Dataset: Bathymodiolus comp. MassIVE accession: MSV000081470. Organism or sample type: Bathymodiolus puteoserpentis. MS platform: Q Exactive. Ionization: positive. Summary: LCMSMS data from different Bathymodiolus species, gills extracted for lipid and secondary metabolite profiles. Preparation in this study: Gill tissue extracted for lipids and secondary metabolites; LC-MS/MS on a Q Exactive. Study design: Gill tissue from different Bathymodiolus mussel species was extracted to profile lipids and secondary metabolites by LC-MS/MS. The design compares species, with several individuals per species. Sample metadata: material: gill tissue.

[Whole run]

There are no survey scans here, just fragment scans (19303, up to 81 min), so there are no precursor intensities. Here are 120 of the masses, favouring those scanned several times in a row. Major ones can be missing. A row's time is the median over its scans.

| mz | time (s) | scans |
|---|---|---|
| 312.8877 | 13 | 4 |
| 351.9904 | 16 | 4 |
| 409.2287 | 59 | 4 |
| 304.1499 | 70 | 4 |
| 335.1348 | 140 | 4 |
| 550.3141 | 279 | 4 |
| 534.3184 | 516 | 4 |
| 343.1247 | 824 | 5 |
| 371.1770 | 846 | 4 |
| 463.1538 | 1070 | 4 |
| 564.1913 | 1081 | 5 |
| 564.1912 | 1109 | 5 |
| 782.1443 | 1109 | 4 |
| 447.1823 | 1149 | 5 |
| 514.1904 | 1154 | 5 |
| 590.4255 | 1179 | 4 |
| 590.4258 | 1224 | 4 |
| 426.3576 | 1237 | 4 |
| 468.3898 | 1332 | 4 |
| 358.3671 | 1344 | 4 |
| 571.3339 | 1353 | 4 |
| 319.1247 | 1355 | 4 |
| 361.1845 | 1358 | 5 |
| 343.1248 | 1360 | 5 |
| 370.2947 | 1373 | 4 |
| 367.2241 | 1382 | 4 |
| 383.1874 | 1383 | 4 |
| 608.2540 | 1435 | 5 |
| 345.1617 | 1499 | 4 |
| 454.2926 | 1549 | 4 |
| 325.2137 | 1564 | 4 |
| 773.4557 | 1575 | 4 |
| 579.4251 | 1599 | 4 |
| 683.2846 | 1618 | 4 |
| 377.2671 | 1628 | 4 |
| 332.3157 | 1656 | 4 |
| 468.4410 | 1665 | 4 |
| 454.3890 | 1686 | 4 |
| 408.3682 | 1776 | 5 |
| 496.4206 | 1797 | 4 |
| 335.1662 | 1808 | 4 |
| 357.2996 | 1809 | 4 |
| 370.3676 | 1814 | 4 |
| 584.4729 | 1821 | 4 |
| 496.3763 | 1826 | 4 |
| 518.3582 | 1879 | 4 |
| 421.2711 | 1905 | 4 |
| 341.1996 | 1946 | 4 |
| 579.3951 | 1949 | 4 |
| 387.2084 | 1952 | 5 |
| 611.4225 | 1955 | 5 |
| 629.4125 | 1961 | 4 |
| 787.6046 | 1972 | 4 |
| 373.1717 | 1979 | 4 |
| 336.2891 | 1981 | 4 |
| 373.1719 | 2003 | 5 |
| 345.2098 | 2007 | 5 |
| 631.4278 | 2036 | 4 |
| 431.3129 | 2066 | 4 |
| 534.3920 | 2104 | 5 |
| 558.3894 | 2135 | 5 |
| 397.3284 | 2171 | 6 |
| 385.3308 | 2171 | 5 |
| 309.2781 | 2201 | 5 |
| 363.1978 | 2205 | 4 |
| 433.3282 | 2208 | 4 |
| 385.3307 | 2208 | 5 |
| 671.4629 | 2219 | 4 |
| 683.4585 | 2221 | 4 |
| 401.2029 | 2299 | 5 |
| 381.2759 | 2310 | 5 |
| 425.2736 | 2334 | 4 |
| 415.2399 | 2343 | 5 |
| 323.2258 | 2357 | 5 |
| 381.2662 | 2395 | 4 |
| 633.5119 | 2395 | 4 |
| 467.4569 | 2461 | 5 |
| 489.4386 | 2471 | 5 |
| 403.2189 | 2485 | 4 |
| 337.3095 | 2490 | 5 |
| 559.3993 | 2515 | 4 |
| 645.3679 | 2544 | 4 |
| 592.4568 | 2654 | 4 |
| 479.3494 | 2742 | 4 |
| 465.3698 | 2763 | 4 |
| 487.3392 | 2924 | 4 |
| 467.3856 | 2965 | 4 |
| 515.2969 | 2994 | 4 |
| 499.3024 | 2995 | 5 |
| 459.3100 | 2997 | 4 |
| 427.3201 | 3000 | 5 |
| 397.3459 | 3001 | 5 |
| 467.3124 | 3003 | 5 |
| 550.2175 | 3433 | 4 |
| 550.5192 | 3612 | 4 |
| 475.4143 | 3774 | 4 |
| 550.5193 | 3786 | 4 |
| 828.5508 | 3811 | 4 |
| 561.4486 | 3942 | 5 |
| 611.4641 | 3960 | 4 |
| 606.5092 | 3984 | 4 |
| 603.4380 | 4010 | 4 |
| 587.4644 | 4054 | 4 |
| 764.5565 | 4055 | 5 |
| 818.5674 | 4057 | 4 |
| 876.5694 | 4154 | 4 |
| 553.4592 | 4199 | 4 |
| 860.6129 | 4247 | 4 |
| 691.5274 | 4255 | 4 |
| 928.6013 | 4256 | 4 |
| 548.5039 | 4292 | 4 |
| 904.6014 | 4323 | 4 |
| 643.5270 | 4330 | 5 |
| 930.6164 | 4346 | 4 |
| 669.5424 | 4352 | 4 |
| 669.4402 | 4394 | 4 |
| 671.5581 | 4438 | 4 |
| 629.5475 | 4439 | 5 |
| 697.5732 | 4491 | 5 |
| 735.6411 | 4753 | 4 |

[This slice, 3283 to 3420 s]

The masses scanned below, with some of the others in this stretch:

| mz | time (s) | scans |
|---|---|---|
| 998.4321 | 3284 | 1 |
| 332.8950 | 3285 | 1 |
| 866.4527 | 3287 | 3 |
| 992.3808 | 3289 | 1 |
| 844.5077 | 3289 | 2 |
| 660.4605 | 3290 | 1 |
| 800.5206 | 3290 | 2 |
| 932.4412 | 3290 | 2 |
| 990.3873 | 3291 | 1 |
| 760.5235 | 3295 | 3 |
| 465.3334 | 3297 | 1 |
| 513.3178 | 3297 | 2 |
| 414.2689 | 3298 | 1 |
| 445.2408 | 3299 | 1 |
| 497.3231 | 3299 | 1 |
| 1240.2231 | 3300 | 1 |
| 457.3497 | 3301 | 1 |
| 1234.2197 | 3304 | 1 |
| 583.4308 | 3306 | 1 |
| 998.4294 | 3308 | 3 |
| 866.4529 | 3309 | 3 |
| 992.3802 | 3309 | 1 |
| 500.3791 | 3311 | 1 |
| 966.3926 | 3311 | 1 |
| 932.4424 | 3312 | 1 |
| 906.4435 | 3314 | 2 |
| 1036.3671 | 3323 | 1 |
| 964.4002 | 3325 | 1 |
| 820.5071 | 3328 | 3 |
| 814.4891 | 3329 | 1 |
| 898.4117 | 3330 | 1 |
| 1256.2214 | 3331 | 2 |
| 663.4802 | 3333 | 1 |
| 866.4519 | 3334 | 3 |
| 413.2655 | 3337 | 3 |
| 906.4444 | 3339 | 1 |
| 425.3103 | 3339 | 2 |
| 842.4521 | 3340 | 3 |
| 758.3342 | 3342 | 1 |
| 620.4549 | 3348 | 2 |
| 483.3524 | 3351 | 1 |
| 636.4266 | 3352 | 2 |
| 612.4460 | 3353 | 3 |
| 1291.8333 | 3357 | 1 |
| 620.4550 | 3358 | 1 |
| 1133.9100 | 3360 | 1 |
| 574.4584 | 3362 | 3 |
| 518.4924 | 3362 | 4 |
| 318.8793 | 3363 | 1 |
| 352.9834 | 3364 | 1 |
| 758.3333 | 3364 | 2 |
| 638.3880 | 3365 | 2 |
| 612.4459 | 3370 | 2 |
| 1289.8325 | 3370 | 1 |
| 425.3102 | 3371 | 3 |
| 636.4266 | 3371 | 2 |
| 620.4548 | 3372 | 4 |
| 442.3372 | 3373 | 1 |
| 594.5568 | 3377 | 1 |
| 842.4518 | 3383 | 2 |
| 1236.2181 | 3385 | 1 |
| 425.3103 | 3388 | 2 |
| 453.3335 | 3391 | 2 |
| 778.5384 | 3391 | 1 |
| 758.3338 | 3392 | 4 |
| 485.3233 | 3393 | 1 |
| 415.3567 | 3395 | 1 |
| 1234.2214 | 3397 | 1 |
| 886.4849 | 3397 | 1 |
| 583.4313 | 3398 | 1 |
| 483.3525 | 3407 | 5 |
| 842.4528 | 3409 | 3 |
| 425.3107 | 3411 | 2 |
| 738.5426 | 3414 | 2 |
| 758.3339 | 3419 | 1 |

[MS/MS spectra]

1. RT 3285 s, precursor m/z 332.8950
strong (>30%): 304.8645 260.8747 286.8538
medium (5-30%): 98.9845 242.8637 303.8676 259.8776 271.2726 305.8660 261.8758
Reads as inorganic or metal-containing ion. Estimated probability 0.80.

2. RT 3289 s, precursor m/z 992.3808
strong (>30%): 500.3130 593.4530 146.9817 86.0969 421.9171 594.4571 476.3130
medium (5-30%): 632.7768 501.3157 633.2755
Small ions: 86.0969 C5H12N+.

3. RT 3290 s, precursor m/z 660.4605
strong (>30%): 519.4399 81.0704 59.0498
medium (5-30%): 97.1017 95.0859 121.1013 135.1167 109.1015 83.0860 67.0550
Composition C35H67NO8P+; not identified further. Estimated probability 0.99. Class: Glycerophospholipids.
Fragment ions:
m/z 59.0498 C3H7O+
m/z 67.0550 C5H7+
m/z 81.0704 C6H9+
m/z 83.0860 C6H11+
m/z 95.0859 C7H11+
m/z 97.1017 C7H13+
m/z 109.1015 C8H13+
m/z 121.1013 C9H13+
m/z 135.1167 C10H15+

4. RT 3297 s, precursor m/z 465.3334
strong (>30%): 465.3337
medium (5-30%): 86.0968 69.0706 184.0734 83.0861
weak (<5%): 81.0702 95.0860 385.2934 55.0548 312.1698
Small ions: 95.0860 C7H11+, 86.0968 C5H12N+, 83.0861 C6H11+, 81.0702 C6H9+, 69.0706 C5H9+, 55.0548 C4H7+.

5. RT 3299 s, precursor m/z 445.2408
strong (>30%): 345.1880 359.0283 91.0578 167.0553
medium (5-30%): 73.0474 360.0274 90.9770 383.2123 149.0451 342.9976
Small ions: 149.0451 C5H9O5+.

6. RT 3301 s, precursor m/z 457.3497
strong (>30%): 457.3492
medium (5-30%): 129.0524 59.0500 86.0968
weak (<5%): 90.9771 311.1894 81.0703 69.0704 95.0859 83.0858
Small ions: 95.0859 C7H11+, 86.0968 C5H12N+, 83.0858 C6H11+, 81.0703 C6H9+, 69.0704 C5H9+.

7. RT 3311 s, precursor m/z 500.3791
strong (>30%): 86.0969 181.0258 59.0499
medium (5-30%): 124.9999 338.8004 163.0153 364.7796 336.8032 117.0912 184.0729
Best ion formula, uncertain: C24H54NO9+. Estimated probability 0.79.
Fragment ions:
m/z 59.0499 C3H7O+
m/z 117.0912 C6H13O2+

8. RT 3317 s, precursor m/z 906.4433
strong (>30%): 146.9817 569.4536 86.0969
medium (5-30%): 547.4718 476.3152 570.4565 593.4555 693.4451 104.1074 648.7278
Small ions: 104.1074 C5H14NO+, 86.0969 C5H12N+.

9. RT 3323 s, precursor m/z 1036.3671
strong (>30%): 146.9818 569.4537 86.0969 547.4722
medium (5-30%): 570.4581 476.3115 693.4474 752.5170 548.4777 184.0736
Small ions: 86.0969 C5H12N+.

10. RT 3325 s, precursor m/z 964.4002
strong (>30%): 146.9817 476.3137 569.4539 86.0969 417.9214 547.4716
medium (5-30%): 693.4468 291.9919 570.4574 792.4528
Small ions: 86.0969 C5H12N+.

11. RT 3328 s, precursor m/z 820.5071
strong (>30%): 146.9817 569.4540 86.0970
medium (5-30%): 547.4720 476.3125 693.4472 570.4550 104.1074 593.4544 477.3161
Small ions: 104.1074 C5H14NO+, 86.0970 C5H12N+.

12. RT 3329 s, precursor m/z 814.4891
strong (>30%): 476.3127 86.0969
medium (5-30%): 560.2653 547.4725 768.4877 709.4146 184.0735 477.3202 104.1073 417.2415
Losses from the precursor: CH2O2 to 768.4877. Small ions: 104.1073 C5H14NO+, 86.0969 C5H12N+. Commonly read as 104.1073 (choline), though other structures fit.

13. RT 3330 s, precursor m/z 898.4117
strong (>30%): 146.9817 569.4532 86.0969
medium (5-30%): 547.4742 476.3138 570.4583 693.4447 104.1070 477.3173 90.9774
Small ions: 104.1070 C5H14NO+, 86.0969 C5H12N+.

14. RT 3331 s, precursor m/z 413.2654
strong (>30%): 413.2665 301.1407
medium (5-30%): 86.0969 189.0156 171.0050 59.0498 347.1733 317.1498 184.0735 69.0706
Small ions: 86.0969 C5H12N+, 69.0706 C5H9+, 59.0498 C3H7O+.

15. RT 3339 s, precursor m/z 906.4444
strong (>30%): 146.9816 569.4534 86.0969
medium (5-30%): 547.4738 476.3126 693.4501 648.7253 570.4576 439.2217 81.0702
Small ions: 86.0969 C5H12N+, 81.0702 C6H9+. Commonly read as 86.0969 (leucine or isoleucine immonium), though other structures fit.

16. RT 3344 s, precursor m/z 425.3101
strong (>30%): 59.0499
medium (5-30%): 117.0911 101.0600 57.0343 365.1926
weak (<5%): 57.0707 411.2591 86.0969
[M+H]+ of C21H44O8: PPG (7), CC(O)COC(C)COC(C)COC(C)COC(C)COC(C)COC(C)CO, or an isomer much like it. Estimated probability 0.93. Class: Organooxygen compounds.
Fragment ions:
m/z 57.0343 C3H5O+
m/z 59.0499 C3H7O+
m/z 101.0600 C5H9O2+
m/z 117.0911 C6H13O2+
Ranked candidates for C21H44O8 [M+H]+:
PPG (7), CC(O)COC(C)COC(C)COC(C)COC(C)COC(C)COC(C)CO: 48%
other: 52%

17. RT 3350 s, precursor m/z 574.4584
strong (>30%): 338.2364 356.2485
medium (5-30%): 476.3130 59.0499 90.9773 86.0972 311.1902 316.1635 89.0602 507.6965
Small ions: 89.0602 C4H9O2+, 86.0972 C5H12N+.

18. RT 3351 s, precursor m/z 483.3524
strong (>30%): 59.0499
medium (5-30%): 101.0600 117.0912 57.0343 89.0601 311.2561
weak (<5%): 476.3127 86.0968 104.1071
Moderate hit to PPG (8), CC(O)COC(C)COC(C)COC(C)COC(C)COC(C)COC(C)COC(C)CO; C24H50O9 as [M+H]+. The formula is firmer than the structure. Class: Organic oxygen compounds / Organooxygen compounds.
Fragment ions:
m/z 57.0343 C3H5O+
m/z 59.0499 C3H7O+
m/z 117.0912 C6H13O2+

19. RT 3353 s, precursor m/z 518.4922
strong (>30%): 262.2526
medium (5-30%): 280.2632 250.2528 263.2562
Composition C34H64NO2+; not identified further.

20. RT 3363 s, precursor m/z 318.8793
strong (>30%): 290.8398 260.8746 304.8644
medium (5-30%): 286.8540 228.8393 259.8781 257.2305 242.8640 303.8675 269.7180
Reads as inorganic or metal-containing ion. Estimated probability 0.80.

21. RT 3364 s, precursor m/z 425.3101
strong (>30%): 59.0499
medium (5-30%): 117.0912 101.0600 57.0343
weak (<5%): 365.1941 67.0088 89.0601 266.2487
[M+H]+ of C21H44O8: PPG (7), CC(O)COC(C)COC(C)COC(C)COC(C)COC(C)COC(C)CO, or an isomer much like it. Estimated probability 0.94. Class: Organooxygen compounds.
Fragment ions:
m/z 57.0343 C3H5O+
m/z 59.0499 C3H7O+
m/z 101.0600 C5H9O2+
m/z 117.0912 C6H13O2+
Ranked candidates for C21H44O8 [M+H]+:
PPG (7), CC(O)COC(C)COC(C)COC(C)COC(C)COC(C)COC(C)CO: 49%
other: 51%

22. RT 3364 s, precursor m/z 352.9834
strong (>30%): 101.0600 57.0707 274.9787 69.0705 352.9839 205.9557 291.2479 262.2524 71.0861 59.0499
Small ions: 101.0600 C5H9O2+, 71.0861 C5H11+, 69.0705 C5H9+.

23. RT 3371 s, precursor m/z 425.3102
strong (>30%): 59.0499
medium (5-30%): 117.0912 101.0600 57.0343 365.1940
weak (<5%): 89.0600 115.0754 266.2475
[M+H]+ of C21H44O8: PPG (7), CC(O)COC(C)COC(C)COC(C)COC(C)COC(C)COC(C)CO, or an isomer much like it. Estimated probability 0.94. Class: Organooxygen compounds.
Fragment ions:
m/z 57.0343 C3H5O+
m/z 59.0499 C3H7O+
m/z 101.0600 C5H9O2+
m/z 117.0912 C6H13O2+
Ranked candidates for C21H44O8 [M+H]+:
PPG (7), CC(O)COC(C)COC(C)COC(C)COC(C)COC(C)COC(C)CO: 49%
other: 51%

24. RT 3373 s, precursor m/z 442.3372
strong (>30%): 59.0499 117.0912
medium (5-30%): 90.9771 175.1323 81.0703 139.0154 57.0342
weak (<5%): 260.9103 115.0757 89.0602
[M+NH4]+ of C21H44O8: PPG (7), CC(O)COC(C)COC(C)COC(C)COC(C)COC(C)COC(C)CO, or an isomer much like it. Estimated probability 0.92. Class: Organooxygen compounds.
Fragment ions:
m/z 57.0342 C3H5O+
m/z 59.0499 C3H7O+
m/z 81.0703 C6H9+
m/z 89.0602 C4H9O2+
m/z 115.0757 C6H11O2+
m/z 117.0912 C6H13O2+
Ranked candidates for C21H44O8 [M+NH4]+:
PPG (7), CC(O)COC(C)COC(C)COC(C)COC(C)COC(C)COC(C)CO: 34%
CC(O)COCC(C)OCC(C)OCC(C)OCC(C)OCC(C)OCC(C)O: 6%
other: 60%

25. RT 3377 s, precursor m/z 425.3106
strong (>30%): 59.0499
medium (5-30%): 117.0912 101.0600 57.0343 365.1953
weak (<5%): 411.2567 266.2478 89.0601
[M+H]+ of C21H44O8: PPG (7), CC(O)COC(C)COC(C)COC(C)COC(C)COC(C)COC(C)CO, or an isomer much like it. Estimated probability 0.94. Class: Organooxygen compounds.
Fragment ions:
m/z 57.0343 C3H5O+
m/z 59.0499 C3H7O+
m/z 101.0600 C5H9O2+
m/z 117.0912 C6H13O2+
Ranked candidates for C21H44O8 [M+H]+:
PPG (7), CC(O)COC(C)COC(C)COC(C)COC(C)COC(C)COC(C)CO: 49%
other: 51%

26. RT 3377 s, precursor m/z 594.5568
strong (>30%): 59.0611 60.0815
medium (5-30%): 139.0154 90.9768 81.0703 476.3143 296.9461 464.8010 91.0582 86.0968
Tentative formulas, best first: C36H72N3O3+ 0.38. Small ions: 86.0968 C5H12N+, 81.0703 C6H9+, 60.0815 C3H10N+, 59.0611 C2H7N2+.

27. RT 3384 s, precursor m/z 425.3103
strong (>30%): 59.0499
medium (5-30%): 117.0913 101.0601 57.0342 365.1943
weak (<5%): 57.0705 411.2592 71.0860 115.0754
[M+H]+ of C21H44O8: PPG (7), CC(O)COC(C)COC(C)COC(C)COC(C)COC(C)COC(C)CO, or an isomer much like it. Estimated probability 0.93. Class: Organooxygen compounds.
Fragment ions:
m/z 57.0342 C3H5O+
m/z 59.0499 C3H7O+
m/z 101.0601 C5H9O2+
m/z 117.0913 C6H13O2+
Ranked candidates for C21H44O8 [M+H]+:
PPG (7), CC(O)COC(C)COC(C)COC(C)COC(C)COC(C)COC(C)CO: 48%
other: 52%

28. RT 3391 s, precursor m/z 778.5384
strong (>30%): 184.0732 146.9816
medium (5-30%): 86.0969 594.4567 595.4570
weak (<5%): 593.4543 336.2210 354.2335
Best ion formula, uncertain: C42H78NNaO8P+. Estimated probability 0.57. Class: Glycerophospholipids.
Fragment ions:
m/z 86.0969 C5H12N+
m/z 146.9816 C2H5NaO4P+

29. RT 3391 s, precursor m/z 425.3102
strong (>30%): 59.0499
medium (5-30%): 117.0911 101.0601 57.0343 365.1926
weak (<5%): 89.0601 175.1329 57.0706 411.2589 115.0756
Tentative: PPG (7) (C21H44O8, [M+H]+), CC(O)COC(C)COC(C)COC(C)COC(C)COC(C)COC(C)CO, or a close isomer. Compound class: Organic oxygen compounds > Organooxygen compounds.
Fragment ions:
m/z 57.0343 C3H5O+
m/z 59.0499 C3H7O+
m/z 89.0601 C4H9O2+
m/z 115.0756 C6H11O2+
m/z 117.0911 C6H13O2+
m/z 175.1329 C9H19O3+

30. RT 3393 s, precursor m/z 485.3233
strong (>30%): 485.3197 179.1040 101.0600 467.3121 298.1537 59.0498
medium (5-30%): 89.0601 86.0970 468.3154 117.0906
Small ions: 101.0600 C5H9O2+, 89.0601 C4H9O2+, 86.0970 C5H12N+, 59.0498 C3H7O+. Commonly read as 89.0601 (polyethylene glycol unit), 86.0970 (leucine or isoleucine immonium), though other structures fit.

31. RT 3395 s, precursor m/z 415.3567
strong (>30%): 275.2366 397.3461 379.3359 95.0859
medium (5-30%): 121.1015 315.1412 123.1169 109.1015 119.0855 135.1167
Losses from the precursor: 2 H2O to 379.3359. Small ions: 135.1167 C10H15+, 123.1169 C9H15+, 121.1015 C9H13+, 119.0855 C9H11+, 109.1015 C8H13+, 95.0859 C7H11+.

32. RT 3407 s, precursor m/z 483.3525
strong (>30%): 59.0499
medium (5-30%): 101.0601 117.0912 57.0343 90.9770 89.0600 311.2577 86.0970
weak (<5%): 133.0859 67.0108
C24H50O9, [M+H]+: PPG (8) or an isomer (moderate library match). C(C)(COC(C)CO)OCC(C)OCC(C)OCC(C)OCC(C)OCC(C)OCC(C)O. Class: Organic oxygen compounds / Organooxygen compounds.
Fragment ions:
m/z 57.0343 C3H5O+
m/z 59.0499 C3H7O+
m/z 117.0912 C6H13O2+

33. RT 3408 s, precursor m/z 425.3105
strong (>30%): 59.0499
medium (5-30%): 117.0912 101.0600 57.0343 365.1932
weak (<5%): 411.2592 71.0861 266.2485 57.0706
[M+H]+ of C21H44O8: PPG (7), CC(O)COC(C)COC(C)COC(C)COC(C)COC(C)COC(C)CO, or an isomer much like it. Estimated probability 0.93. Class: Organooxygen compounds.
Fragment ions:
m/z 57.0343 C3H5O+
m/z 59.0499 C3H7O+
m/z 101.0600 C5H9O2+
m/z 117.0912 C6H13O2+
Ranked candidates for C21H44O8 [M+H]+:
PPG (7), CC(O)COC(C)COC(C)COC(C)COC(C)COC(C)COC(C)CO: 48%
other: 52%

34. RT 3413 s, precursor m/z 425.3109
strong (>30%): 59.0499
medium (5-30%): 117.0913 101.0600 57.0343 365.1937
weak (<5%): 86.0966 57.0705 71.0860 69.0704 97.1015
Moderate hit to PPG (7), CC(O)COC(C)COC(C)COC(C)COC(C)COC(C)COC(C)CO; C21H44O8 as [M+H]+. The formula is firmer than the structure. (Organic oxygen compounds / Organooxygen compounds).
Fragment ions:
m/z 57.0343 C3H5O+
m/z 59.0499 C3H7O+
m/z 117.0913 C6H13O2+

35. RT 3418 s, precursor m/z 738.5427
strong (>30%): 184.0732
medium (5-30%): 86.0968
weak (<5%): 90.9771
[M+H]+ of PC O-34:5, C42H76NO7P (rule-based lipid annotation). Only the total of carbons and double bonds is known.
Fragment ions:
m/z 86.0968 C5H12N+
m/z 184.0732 C5H15NO4P+

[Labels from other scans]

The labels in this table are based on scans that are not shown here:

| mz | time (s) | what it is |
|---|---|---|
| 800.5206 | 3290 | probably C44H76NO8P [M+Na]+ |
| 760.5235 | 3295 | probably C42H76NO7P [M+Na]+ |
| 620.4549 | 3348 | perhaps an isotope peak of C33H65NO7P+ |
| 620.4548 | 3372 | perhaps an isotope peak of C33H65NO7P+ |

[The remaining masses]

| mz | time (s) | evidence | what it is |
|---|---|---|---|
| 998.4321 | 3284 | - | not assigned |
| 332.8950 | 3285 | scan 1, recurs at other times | probably an inorganic or metal-containing ion (perhaps background, or a peak's tail) |
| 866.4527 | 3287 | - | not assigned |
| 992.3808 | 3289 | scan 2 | not assigned |
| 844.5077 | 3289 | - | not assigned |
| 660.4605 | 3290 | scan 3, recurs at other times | C35H67NO8P+ (perhaps background, or a peak's tail) |
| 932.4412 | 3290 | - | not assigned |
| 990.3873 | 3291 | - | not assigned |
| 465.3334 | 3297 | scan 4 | not assigned |
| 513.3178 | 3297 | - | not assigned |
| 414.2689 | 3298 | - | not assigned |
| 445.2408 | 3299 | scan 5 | not assigned |
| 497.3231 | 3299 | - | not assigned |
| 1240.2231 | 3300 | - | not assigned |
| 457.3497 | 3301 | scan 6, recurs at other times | not assigned (perhaps background, or a peak's tail) |
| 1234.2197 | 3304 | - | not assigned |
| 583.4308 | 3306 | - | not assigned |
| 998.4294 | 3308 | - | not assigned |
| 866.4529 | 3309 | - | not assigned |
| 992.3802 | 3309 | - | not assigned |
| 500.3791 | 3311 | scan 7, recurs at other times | tentatively C24H54NO9+ (perhaps background, or a peak's tail) |
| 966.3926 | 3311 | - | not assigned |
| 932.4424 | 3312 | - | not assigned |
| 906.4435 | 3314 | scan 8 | not assigned |
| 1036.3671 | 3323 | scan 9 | not assigned |
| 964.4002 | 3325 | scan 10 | not assigned |
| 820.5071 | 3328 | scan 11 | not assigned |
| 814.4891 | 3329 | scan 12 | not assigned |
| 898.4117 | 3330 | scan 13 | not assigned |
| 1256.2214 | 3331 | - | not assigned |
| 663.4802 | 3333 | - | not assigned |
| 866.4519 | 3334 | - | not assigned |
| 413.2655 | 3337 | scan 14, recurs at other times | not assigned (perhaps background, or a peak's tail) |
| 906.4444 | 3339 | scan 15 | not assigned |
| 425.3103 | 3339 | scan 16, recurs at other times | PPG (7) or an isomer, C21H44O8 [M+H]+, usually a lab contaminant (perhaps background, or a peak's tail) |
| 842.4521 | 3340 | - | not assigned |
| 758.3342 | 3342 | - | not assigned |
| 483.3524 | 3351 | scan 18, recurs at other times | tentatively PPG (8) or an isomer, C24H50O9 [M+H]+, usually a lab contaminant (perhaps background, or a peak's tail) |
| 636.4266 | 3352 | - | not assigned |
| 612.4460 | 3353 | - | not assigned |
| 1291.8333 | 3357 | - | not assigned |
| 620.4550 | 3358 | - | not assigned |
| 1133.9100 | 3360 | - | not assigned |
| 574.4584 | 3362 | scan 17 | not assigned |
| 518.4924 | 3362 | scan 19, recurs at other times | probably C34H64NO2+ (perhaps background, or a peak's tail) |
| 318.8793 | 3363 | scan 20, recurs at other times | probably an inorganic or metal-containing ion (perhaps background, or a peak's tail) |
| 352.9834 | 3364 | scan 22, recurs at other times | not assigned (perhaps background, or a peak's tail) |
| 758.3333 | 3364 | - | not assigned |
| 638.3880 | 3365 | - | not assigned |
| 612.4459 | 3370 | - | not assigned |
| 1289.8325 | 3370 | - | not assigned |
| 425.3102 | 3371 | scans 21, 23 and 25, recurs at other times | PPG (7) or an isomer, C21H44O8 [M+H]+, usually a lab contaminant (perhaps background, or a peak's tail) |
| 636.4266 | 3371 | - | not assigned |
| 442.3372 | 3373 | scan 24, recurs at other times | PPG (7) or an isomer, C21H44O8 [M+NH4]+, usually a lab contaminant (perhaps background, or a peak's tail) |
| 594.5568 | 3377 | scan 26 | not assigned |
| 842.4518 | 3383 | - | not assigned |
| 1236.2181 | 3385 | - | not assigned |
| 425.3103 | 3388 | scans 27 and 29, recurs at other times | PPG (7) or an isomer, C21H44O8 [M+H]+, usually a lab contaminant (perhaps background, or a peak's tail) |
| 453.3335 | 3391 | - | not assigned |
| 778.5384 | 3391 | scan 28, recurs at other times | tentatively C42H78NNaO8P+ (perhaps background, or a peak's tail) |
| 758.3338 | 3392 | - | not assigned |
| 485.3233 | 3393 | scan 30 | not assigned |
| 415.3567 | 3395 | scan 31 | not assigned |
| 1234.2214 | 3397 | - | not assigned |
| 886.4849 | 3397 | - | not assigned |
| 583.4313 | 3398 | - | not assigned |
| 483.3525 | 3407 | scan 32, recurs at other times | tentatively PPG (8) or an isomer, C24H50O9 [M+H]+, usually a lab contaminant (perhaps background, or a peak's tail) |
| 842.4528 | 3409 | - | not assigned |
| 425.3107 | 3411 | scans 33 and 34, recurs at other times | PPG (7) or an isomer, C21H44O8 [M+H]+, usually a lab contaminant (perhaps background, or a peak's tail) |
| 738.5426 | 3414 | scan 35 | PC O-34:5, C42H76NO7P [M+H]+ |
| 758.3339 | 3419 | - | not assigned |